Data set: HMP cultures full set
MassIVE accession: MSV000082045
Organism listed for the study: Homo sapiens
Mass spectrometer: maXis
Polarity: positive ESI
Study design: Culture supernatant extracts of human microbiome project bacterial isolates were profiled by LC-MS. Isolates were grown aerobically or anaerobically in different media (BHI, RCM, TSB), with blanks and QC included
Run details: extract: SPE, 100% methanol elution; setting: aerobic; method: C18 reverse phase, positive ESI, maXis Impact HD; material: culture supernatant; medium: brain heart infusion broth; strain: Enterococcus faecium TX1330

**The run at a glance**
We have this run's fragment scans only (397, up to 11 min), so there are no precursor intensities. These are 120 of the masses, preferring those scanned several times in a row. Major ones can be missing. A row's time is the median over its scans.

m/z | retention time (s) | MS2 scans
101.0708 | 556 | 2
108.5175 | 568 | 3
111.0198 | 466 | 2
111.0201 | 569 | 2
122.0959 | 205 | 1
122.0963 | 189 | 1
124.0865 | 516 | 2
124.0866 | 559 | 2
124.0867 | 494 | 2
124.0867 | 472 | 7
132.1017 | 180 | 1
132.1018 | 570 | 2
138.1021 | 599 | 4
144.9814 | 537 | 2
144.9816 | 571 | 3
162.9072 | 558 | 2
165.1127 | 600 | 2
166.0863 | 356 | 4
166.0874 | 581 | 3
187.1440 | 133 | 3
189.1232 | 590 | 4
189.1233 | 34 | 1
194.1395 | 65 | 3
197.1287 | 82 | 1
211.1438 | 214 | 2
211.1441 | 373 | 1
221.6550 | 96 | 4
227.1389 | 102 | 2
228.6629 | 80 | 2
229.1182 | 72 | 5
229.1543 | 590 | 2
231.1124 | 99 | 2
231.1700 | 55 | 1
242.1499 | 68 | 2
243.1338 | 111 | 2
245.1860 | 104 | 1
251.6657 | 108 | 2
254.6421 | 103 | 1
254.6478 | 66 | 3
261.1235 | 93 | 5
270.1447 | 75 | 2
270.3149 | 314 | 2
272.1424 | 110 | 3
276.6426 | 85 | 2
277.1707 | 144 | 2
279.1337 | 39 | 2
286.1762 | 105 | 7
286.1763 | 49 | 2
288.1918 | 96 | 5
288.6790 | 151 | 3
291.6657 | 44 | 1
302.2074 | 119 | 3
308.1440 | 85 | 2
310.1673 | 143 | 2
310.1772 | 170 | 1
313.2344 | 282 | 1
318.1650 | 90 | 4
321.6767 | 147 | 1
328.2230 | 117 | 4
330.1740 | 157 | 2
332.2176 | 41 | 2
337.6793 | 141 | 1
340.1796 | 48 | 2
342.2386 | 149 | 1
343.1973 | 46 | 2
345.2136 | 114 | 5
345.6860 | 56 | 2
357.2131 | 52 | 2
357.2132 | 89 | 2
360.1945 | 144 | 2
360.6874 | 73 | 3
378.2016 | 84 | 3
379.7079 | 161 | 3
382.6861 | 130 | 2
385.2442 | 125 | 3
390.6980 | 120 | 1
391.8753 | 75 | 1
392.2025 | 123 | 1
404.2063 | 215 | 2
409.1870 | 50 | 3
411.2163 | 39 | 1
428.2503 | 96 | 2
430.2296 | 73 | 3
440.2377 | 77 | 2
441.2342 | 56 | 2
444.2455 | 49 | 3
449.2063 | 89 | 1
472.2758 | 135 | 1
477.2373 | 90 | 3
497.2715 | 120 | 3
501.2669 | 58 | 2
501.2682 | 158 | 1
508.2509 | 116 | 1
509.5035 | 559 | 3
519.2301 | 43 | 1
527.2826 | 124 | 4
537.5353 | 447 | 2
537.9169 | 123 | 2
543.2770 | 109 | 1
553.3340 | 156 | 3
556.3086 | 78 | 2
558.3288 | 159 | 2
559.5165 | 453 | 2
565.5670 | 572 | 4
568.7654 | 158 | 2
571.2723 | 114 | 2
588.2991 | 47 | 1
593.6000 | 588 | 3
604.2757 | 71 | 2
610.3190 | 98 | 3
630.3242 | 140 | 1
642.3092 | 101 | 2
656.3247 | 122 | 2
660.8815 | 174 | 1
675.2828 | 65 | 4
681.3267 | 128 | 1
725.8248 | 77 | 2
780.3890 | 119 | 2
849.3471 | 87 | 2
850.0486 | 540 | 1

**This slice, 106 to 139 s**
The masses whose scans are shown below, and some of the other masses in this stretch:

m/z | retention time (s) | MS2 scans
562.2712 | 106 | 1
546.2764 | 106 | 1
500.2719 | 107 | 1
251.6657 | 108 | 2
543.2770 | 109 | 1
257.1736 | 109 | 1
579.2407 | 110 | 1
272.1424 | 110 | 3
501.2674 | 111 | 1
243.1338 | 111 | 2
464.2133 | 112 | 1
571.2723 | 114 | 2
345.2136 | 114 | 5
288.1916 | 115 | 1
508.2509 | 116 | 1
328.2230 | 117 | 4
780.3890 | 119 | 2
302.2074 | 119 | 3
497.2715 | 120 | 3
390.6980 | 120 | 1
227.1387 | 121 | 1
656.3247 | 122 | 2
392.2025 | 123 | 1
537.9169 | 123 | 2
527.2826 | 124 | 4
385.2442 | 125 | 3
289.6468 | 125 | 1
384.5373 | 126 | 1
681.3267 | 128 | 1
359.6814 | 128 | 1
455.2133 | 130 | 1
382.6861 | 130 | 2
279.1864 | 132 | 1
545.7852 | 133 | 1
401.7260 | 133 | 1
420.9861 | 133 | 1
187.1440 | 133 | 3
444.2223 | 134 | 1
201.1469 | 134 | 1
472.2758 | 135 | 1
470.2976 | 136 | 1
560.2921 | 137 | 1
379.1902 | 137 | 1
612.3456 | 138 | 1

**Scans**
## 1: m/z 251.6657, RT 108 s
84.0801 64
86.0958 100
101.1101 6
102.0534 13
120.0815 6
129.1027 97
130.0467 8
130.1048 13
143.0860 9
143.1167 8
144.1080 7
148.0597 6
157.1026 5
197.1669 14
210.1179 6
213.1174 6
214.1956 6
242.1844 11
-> Unassigned.

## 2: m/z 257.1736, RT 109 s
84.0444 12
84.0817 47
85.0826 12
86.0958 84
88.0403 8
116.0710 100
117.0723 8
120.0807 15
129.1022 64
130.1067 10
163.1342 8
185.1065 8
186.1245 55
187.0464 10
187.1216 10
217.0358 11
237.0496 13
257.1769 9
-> Low-mass fragments fit 120.0807 C8H10N+, 86.0958 C5H12N+, 84.0817 C5H10N+. Possible markers: 86.0958 (leucine or isoleucine immonium), 84.0817 (lysine or pipecolate immonium).

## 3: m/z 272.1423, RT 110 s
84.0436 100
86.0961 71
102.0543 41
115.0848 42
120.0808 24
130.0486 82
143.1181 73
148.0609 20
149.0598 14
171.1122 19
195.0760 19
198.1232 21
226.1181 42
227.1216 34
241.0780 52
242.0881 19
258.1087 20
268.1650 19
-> Neutral losses: CH3NO to 227.1216. Low-mass fragments fit 143.1181 C7H15N2O+, 120.0808 C8H10N+, 102.0543 C4H8NO2+, 86.0961 C5H12N+. Possible markers: 120.0808 (phenylalanine immonium), 86.0961 (leucine or isoleucine immonium).

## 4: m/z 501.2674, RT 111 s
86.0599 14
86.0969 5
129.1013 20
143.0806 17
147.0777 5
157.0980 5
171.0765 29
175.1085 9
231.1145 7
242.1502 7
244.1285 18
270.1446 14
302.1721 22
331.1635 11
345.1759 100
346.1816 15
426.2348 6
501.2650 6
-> Best ion formula, uncertain: C21H37N6O8+. Estimated probability 0.69.
Peak assignments: 86.0599 = C4H8NO+; 86.0969 = C5H12N+; 143.0806 = C6H11N2O2+; 171.0765 = C7H11N2O3+; 175.1085 = C7H15N2O3+; 242.1502 = C11H20N3O3+; 244.1285 = C10H18N3O4+; 270.1446 = C12H20N3O4+; 331.1635 = C18H23N2O4+; 345.1759 = C14H25N4O6+ (loss of C7H12N2O2); 426.2348 = C19H32N5O6+ (loss of C2H5NO2); 501.2650 = precursor

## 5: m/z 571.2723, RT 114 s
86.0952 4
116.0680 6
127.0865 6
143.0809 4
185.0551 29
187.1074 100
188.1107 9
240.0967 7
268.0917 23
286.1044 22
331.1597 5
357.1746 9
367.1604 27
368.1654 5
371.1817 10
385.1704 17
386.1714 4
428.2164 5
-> Likely formula C24H38N6O10 ([M+H]+, ion C24H39N6O10+). Estimated probability 0.79.
Peak assignments: 86.0952 = C5H12N+; 127.0865 = C6H11N2O+; 143.0809 = C6H11N2O2+; 187.1074 = C8H15N2O3+; 240.0967 = C10H14N3O4+; 268.0917 = C11H14N3O5+; 385.1704 = C16H25N4O7+ (loss of C8H14N2O3); 428.2164 = C23H30N3O5+

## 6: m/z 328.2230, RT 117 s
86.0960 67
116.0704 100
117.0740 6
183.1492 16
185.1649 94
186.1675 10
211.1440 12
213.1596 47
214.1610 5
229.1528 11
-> Likely formula C16H29N3O4 ([M+H]+, ion C16H30N3O4+). Estimated probability 0.98. Class: Carboxylic acids and derivatives.
Peak assignments: 86.0960 = C5H12N+; 116.0704 = C5H10NO2+; 183.1492 = C10H19N2O+ (loss of C6H11NO3); 185.1649 = C10H21N2O+ (loss of C6H9NO3); 211.1440 = C11H19N2O2+ (loss of C5H11NO2); 213.1596 = C11H21N2O2+ (loss of C5H9NO2); 229.1528 = C11H21N2O3+ (loss of C5H9NO)
Ranked candidates for C16H29N3O4 [M+H]+: 0.29 Val-Leu-Pro, CC(C)CC(NC(=O)C(N)C(C)C)C(=O)N1CCCC1C(=O)O; 0.14 Val-Ile-Pro, CCC(C)C(NC(=O)C(N)C(C)C)C(=O)N1CCCC1C(=O)O; 0.06 Ile-Val-Pro, CCC(C)C(N)C(=O)NC(C(=O)N1CCCC1C(=O)O)C(C)C; 0.05 Leu-Val-Pro, CC(C)CC(N)C(=O)NC(C(=O)N1CCCC1C(=O)O)C(C)C; 0.46 something else

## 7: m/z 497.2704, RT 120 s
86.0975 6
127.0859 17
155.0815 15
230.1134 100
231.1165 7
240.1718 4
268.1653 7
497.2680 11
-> Tentatively CCC(C)C(NC(=O)C1CCCN1C(=O)CN)C(=O)N1CCCC1C(=O)NC(CC(N)=O)C(=O)O or a related isomer (C22H36N6O7, [M+H]+). Estimated probability 0.52. Class: Polypeptides.
Peak assignments: 127.0859 = C6H11N2O+; 155.0815 = C7H11N2O2+; 230.1134 = C9H16N3O4+; 268.1653 = C13H22N3O3+; 497.2680 = precursor

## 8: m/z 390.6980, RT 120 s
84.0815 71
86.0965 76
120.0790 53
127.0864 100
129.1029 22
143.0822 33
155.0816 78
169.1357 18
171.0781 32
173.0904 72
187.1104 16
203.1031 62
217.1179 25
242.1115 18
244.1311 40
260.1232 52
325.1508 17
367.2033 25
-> Low-mass fragments fit 86.0965 C5H12N+, 84.0815 C5H10N+. Possible markers: 86.0965 (leucine or isoleucine immonium), 84.0815 (lysine or pipecolate immonium).

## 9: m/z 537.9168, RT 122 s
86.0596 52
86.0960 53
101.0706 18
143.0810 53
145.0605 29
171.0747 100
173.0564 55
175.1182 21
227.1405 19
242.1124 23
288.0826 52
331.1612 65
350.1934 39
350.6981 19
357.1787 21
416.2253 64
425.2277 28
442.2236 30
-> Low-mass fragments fit 101.0706 C4H9N2O+, 86.0960 C5H12N+, 86.0596 C4H8NO+. Possible markers: 86.0960 (leucine or isoleucine immonium).

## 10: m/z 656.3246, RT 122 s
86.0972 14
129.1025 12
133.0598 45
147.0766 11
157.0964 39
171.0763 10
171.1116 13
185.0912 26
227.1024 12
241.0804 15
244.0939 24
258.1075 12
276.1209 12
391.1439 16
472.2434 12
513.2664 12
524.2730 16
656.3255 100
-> Likely formula C28H45N7O11 ([M+H]+, ion C28H46N7O11+). Estimated probability 0.76.
Peak assignments: 86.0972 = C5H12N+; 133.0598 = C4H9N2O3+; 147.0766 = C5H11N2O3+; 157.0964 = C7H13N2O2+; 171.0763 = C7H11N2O3+; 171.1116 = C8H15N2O2+; 185.0912 = C8H13N2O3+; 241.0804 = C10H13N2O5+; 391.1439 = C14H23N4O9+; 472.2434 = C25H34N3O6+ (loss of C3H12N4O5); 656.3255 = precursor
Ranked candidates for C28H45N7O11 [M+H]+: 0.26 CCC(C)C(NC(=O)C(CCC(=O)O)NC(=O)C1CCCN1C(=O)C1CCCN1C(=O)C(N)CO)C(=O)NC(CC(N)=O)C(=O)O; 0.74 something else

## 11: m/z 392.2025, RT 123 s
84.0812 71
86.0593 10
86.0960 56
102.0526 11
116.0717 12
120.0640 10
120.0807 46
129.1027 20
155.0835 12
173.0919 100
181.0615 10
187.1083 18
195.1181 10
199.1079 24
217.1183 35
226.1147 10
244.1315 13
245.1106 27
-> Low-mass fragments fit 120.0807 C8H10N+, 120.0640 C4H10NO3+, 86.0960 C5H12N+, 86.0593 C4H8NO+, 84.0812 C5H10N+. Possible markers: 120.0807 (phenylalanine immonium), 86.0960 (leucine or isoleucine immonium), 84.0812 (lysine or pipecolate immonium). Ranked ion formulas (unconfirmed): C16H30N3O8+ 0.17.

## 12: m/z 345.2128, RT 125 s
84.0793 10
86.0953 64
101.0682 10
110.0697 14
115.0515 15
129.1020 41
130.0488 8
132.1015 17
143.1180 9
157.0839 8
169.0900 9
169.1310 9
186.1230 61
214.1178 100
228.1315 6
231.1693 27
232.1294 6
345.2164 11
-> Likely formula C15H28N4O5 ([M+H]+, ion C15H29N4O5+). Estimated probability 0.76.
Peak assignments: 84.0793 = C5H10N+; 86.0953 = C5H12N+; 130.0488 = C5H8NO3+; 132.1015 = C6H14NO2+; 143.1180 = C7H15N2O+; 186.1230 = C8H16N3O2+ (loss of C7H13NO3); 214.1178 = C9H16N3O3+ (loss of C6H13NO2); 231.1693 = C11H23N2O3+ (loss of C4H6N2O2); 232.1294 = C9H18N3O4+ (loss of C6H11NO)
Ranked candidates for C15H28N4O5 [M+H]+: 0.07 Asn-Val-Ile, CCC(C)C(NC(=O)C(NC(=O)C(N)CC(N)=O)C(C)C)C(=O)O; 0.05 Asn-Val-Leu, CC(C)CC(NC(=O)C(NC(=O)C(N)CC(N)=O)C(C)C)C(=O)O; 0.04 CC(C)CC(NC(=O)C(NC(=O)CNC(=O)CN)C(C)C)C(=O)O (in silico); 0.03 CCC(C)C(NC(=O)C(NC(=O)CNC(=O)CN)C(C)C)C(=O)O (in silico); 0.81 something else

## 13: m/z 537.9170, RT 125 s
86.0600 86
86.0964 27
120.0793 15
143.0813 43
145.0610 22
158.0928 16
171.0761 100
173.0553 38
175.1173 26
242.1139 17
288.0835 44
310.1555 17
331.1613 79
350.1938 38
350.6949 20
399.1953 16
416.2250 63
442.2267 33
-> Low-mass fragments fit 86.0964 C5H12N+, 86.0600 C4H8NO+. Possible markers: 86.0964 (leucine or isoleucine immonium).

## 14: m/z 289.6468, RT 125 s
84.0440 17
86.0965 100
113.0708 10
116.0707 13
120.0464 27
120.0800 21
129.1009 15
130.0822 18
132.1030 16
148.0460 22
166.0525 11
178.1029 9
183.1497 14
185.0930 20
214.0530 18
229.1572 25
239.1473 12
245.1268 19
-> Low-mass fragments fit 86.0965 C5H12N+, 84.0440 C4H6NO+. Possible markers: 86.0965 (leucine or isoleucine immonium), 84.0440 (glutamate or glutamine fragment).

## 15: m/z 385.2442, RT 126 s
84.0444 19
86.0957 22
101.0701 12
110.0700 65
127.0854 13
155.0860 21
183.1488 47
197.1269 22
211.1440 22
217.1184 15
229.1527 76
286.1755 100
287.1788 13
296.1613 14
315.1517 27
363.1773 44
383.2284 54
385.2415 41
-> Likely formula C18H32N4O5 ([M+H]+, ion C18H33N4O5+). Estimated probability 0.91. Class: Polypeptides. A better scan would help confirm this.
Peak assignments: 84.0444 = C4H6NO+; 86.0957 = C5H12N+; 101.0701 = C4H9N2O+; 110.0700 = C5H8N3+; 127.0854 = C6H11N2O+; 155.0860 = C12H11+; 183.1488 = C10H19N2O+; 197.1269 = C10H17N2O2+ (loss of C8H16N2O3); 211.1440 = C11H19N2O2+ (loss of C7H14N2O3); 217.1184 = C9H17N2O4+ (loss of C9H16N2O); 229.1527 = C11H21N2O3+ (loss of C7H12N2O2); 286.1755 = C13H24N3O4+ (loss of C5H9NO); 385.2415 = precursor
Ranked candidates for C18H32N4O5 [M+H]+: 0.06 CC(C)CC(NC(=O)C1CCCN1C(=O)C(N)C(C)C)C(=O)NCC(=O)O (in silico); 0.06 CCC(C)C(NC(=O)C1CCCN1C(=O)C(N)C(C)C)C(=O)NCC(=O)O (in silico); 0.88 something else

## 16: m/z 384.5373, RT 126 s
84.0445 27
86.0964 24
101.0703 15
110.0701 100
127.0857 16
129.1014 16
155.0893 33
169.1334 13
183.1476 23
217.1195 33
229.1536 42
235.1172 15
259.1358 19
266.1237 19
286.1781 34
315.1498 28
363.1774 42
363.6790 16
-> Low-mass fragments fit 101.0703 C4H9N2O+, 86.0964 C5H12N+, 84.0445 C4H6NO+. Possible markers: 86.0964 (leucine or isoleucine immonium), 84.0445 (glutamate or glutamine fragment).

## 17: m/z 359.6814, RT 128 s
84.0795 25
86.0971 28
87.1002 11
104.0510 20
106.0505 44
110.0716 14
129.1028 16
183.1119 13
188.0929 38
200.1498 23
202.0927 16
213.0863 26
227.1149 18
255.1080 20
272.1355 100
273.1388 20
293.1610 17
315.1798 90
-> Low-mass fragments fit 86.0971 C5H12N+, 84.0795 C5H10N+. Possible markers: 86.0971 (leucine or isoleucine immonium), 84.0795 (lysine or pipecolate immonium).

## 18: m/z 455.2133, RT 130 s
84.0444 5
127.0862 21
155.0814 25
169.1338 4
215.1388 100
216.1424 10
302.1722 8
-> Best ion formula, uncertain: C20H31N4O8+. Estimated probability 0.55.
Peak assignments: 84.0444 = C4H6NO+; 127.0862 = C6H11N2O+; 155.0814 = C7H11N2O2+; 169.1338 = C9H17N2O+; 215.1388 = C10H19N2O3+
Ranked candidates for C20H30N4O8 [M+H]+: 0.11 CC(C)C(NC(=O)C1CCCN1C(=O)C(CCC(=O)O)NC(=O)C1CCC(=O)N1)C(=O)O (in silico); 0.89 something else

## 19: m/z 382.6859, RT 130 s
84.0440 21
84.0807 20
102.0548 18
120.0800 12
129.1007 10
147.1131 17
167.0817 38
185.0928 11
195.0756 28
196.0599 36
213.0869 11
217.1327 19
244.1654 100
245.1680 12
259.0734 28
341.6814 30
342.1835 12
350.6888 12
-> Low-mass fragments fit 120.0800 C8H10N+, 102.0548 C4H8NO2+, 84.0807 C5H10N+, 84.0440 C4H6NO+. Possible markers: 84.0807 (lysine or pipecolate immonium), 84.0440 (glutamate or glutamine fragment).

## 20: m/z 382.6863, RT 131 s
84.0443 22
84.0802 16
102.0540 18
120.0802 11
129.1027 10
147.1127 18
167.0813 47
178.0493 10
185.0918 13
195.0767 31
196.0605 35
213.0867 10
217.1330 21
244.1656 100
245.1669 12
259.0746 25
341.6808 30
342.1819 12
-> Low-mass fragments fit 120.0802 C8H10N+, 102.0540 C4H8NO2+, 84.0802 C5H10N+, 84.0443 C4H6NO+. Possible markers: 84.0802 (lysine or pipecolate immonium), 84.0443 (glutamate or glutamine fragment).

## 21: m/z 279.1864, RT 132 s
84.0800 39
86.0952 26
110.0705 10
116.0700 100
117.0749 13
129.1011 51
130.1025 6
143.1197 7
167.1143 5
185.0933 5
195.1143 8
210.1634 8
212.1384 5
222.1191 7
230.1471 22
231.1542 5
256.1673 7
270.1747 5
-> Best ion formula, uncertain: C19H23N2+. A better scan would help confirm this. Much of the strong signal is not assigned to this ion.

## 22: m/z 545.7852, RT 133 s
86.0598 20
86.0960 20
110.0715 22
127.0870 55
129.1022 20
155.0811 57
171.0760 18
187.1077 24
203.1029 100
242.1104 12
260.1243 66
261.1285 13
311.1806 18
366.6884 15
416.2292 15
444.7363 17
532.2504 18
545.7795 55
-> Low-mass fragments fit 127.0870 C6H11N2O+, 86.0960 C5H12N+, 86.0598 C4H8NO+. Possible markers: 86.0960 (leucine or isoleucine immonium).

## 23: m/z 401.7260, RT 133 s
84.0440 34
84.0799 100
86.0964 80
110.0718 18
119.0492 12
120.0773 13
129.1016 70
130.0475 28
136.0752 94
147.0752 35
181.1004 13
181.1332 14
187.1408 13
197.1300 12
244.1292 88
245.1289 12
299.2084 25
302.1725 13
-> Low-mass fragments fit 147.0752 C5H11N2O3+, 86.0964 C5H12N+, 84.0799 C5H10N+, 84.0440 C4H6NO+. Possible markers: 86.0964 (leucine or isoleucine immonium), 84.0799 (lysine or pipecolate immonium), 84.0440 (glutamate or glutamine fragment).

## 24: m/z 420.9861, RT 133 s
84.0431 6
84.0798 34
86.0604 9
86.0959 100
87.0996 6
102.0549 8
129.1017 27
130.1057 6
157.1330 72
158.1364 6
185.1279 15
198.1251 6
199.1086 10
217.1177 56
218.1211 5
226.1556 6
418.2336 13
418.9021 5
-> Low-mass fragments fit 102.0549 C4H8NO2+, 86.0959 C5H12N+, 86.0604 C4H8NO+, 84.0798 C5H10N+. Possible markers: 86.0959 (leucine or isoleucine immonium), 84.0798 (lysine or pipecolate immonium).

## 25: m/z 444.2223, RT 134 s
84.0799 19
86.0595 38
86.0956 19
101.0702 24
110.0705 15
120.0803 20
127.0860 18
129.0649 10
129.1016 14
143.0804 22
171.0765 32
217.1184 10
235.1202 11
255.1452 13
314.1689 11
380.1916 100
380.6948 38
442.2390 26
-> Low-mass fragments fit 120.0803 C8H10N+, 101.0702 C4H9N2O+, 86.0956 C5H12N+, 86.0595 C4H8NO+, 84.0799 C5H10N+. Possible markers: 120.0803 (phenylalanine immonium), 86.0956 (leucine or isoleucine immonium), 84.0799 (lysine or pipecolate immonium).

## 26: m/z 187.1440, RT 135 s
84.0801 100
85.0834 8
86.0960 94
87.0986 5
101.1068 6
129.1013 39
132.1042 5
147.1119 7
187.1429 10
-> Likely formula C9H18N2O2 ([M+H]+, ion C9H19N2O2+). Estimated probability 0.82. Class: Carboxylic acids and derivatives.
Peak assignments: 84.0801 = C5H10N+ (loss of C4H9NO2); 86.0960 = C5H12N+ (loss of C4H7NO2); 101.1068 = C5H13N2+ (loss of C4H6O2); 147.1119 = C6H15N2O2+ (loss of C3H4); 187.1429 = precursor

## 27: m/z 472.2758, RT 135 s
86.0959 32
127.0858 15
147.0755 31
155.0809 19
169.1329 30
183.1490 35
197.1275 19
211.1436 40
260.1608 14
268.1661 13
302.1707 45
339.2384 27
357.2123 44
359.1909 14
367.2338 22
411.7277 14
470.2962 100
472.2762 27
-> Likely formula C21H37N5O7 ([M+H]+, ion C21H38N5O7+). Estimated probability 0.95. Class: Polypeptides.
Peak assignments: 86.0959 = C5H12N+; 127.0858 = C6H11N2O+; 147.0755 = C5H11N2O3+; 155.0809 = C7H11N2O2+; 169.1329 = C9H17N2O+; 183.1490 = C10H19N2O+; 197.1275 = C10H17N2O2+; 211.1436 = C11H19N2O2+; 260.1608 = C11H22N3O4+; 302.1707 = C13H24N3O5+ (loss of C8H14N2O2); 357.2123 = C16H29N4O5+ (loss of C5H9NO2); 359.1909 = C15H27N4O6+ (loss of C6H11NO); 367.2338 = C18H31N4O4+ (loss of C3H7NO3); 472.2762 = precursor

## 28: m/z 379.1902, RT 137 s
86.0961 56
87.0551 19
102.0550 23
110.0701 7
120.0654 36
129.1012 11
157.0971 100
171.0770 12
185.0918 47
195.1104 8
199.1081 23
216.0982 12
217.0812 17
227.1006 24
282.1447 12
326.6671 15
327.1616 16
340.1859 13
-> Low-mass fragments fit 120.0654 C4H10NO3+, 102.0550 C4H8NO2+, 87.0551 C3H7N2O+, 86.0961 C5H12N+. Possible markers: 86.0961 (leucine or isoleucine immonium).

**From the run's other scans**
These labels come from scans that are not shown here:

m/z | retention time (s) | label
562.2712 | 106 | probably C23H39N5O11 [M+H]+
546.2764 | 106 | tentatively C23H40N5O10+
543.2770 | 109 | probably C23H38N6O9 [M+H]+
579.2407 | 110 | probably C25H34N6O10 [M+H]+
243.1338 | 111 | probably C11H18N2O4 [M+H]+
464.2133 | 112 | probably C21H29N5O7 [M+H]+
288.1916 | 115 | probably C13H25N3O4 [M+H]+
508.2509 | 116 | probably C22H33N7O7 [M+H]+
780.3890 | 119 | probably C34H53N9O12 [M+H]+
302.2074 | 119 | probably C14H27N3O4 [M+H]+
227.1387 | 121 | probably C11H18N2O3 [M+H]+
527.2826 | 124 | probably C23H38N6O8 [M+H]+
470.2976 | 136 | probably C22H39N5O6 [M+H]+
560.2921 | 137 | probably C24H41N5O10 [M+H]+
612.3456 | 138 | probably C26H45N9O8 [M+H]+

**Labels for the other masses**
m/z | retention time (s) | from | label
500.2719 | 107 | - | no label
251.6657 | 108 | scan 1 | no label
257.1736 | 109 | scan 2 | no label
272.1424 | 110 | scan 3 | no label
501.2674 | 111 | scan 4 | tentatively C21H37N6O8+
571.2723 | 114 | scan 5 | probably C24H38N6O10 [M+H]+
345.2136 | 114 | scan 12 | probably C15H28N4O5 [M+H]+
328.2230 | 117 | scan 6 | probably C16H29N3O4 [M+H]+
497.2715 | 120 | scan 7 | tentatively CCC(C)C(NC(=O)C1CCCN1C(=O)CN)C(=O)N1CCCC1C(=O)NC(CC(N)=O)C(=O)O or an isomer, C22H36N6O7 [M+H]+
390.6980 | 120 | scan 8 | no label
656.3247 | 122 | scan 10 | probably C28H45N7O11 [M+H]+
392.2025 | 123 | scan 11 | no label
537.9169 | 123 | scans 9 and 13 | no label
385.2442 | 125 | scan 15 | probably C18H32N4O5 [M+H]+
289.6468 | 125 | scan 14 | no label
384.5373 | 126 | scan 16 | no label
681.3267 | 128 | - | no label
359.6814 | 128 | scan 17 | no label
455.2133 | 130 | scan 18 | tentatively C20H31N4O8+
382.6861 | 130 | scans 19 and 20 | no label
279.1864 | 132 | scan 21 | tentatively C19H23N2+ (the spectrum may be mixed)
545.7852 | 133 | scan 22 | no label
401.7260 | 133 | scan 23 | no label
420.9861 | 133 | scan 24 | no label
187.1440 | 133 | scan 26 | probably C9H18N2O2 [M+H]+
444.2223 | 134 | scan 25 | no label
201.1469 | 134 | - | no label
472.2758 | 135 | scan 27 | probably C21H37N5O7 [M+H]+
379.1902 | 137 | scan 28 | no label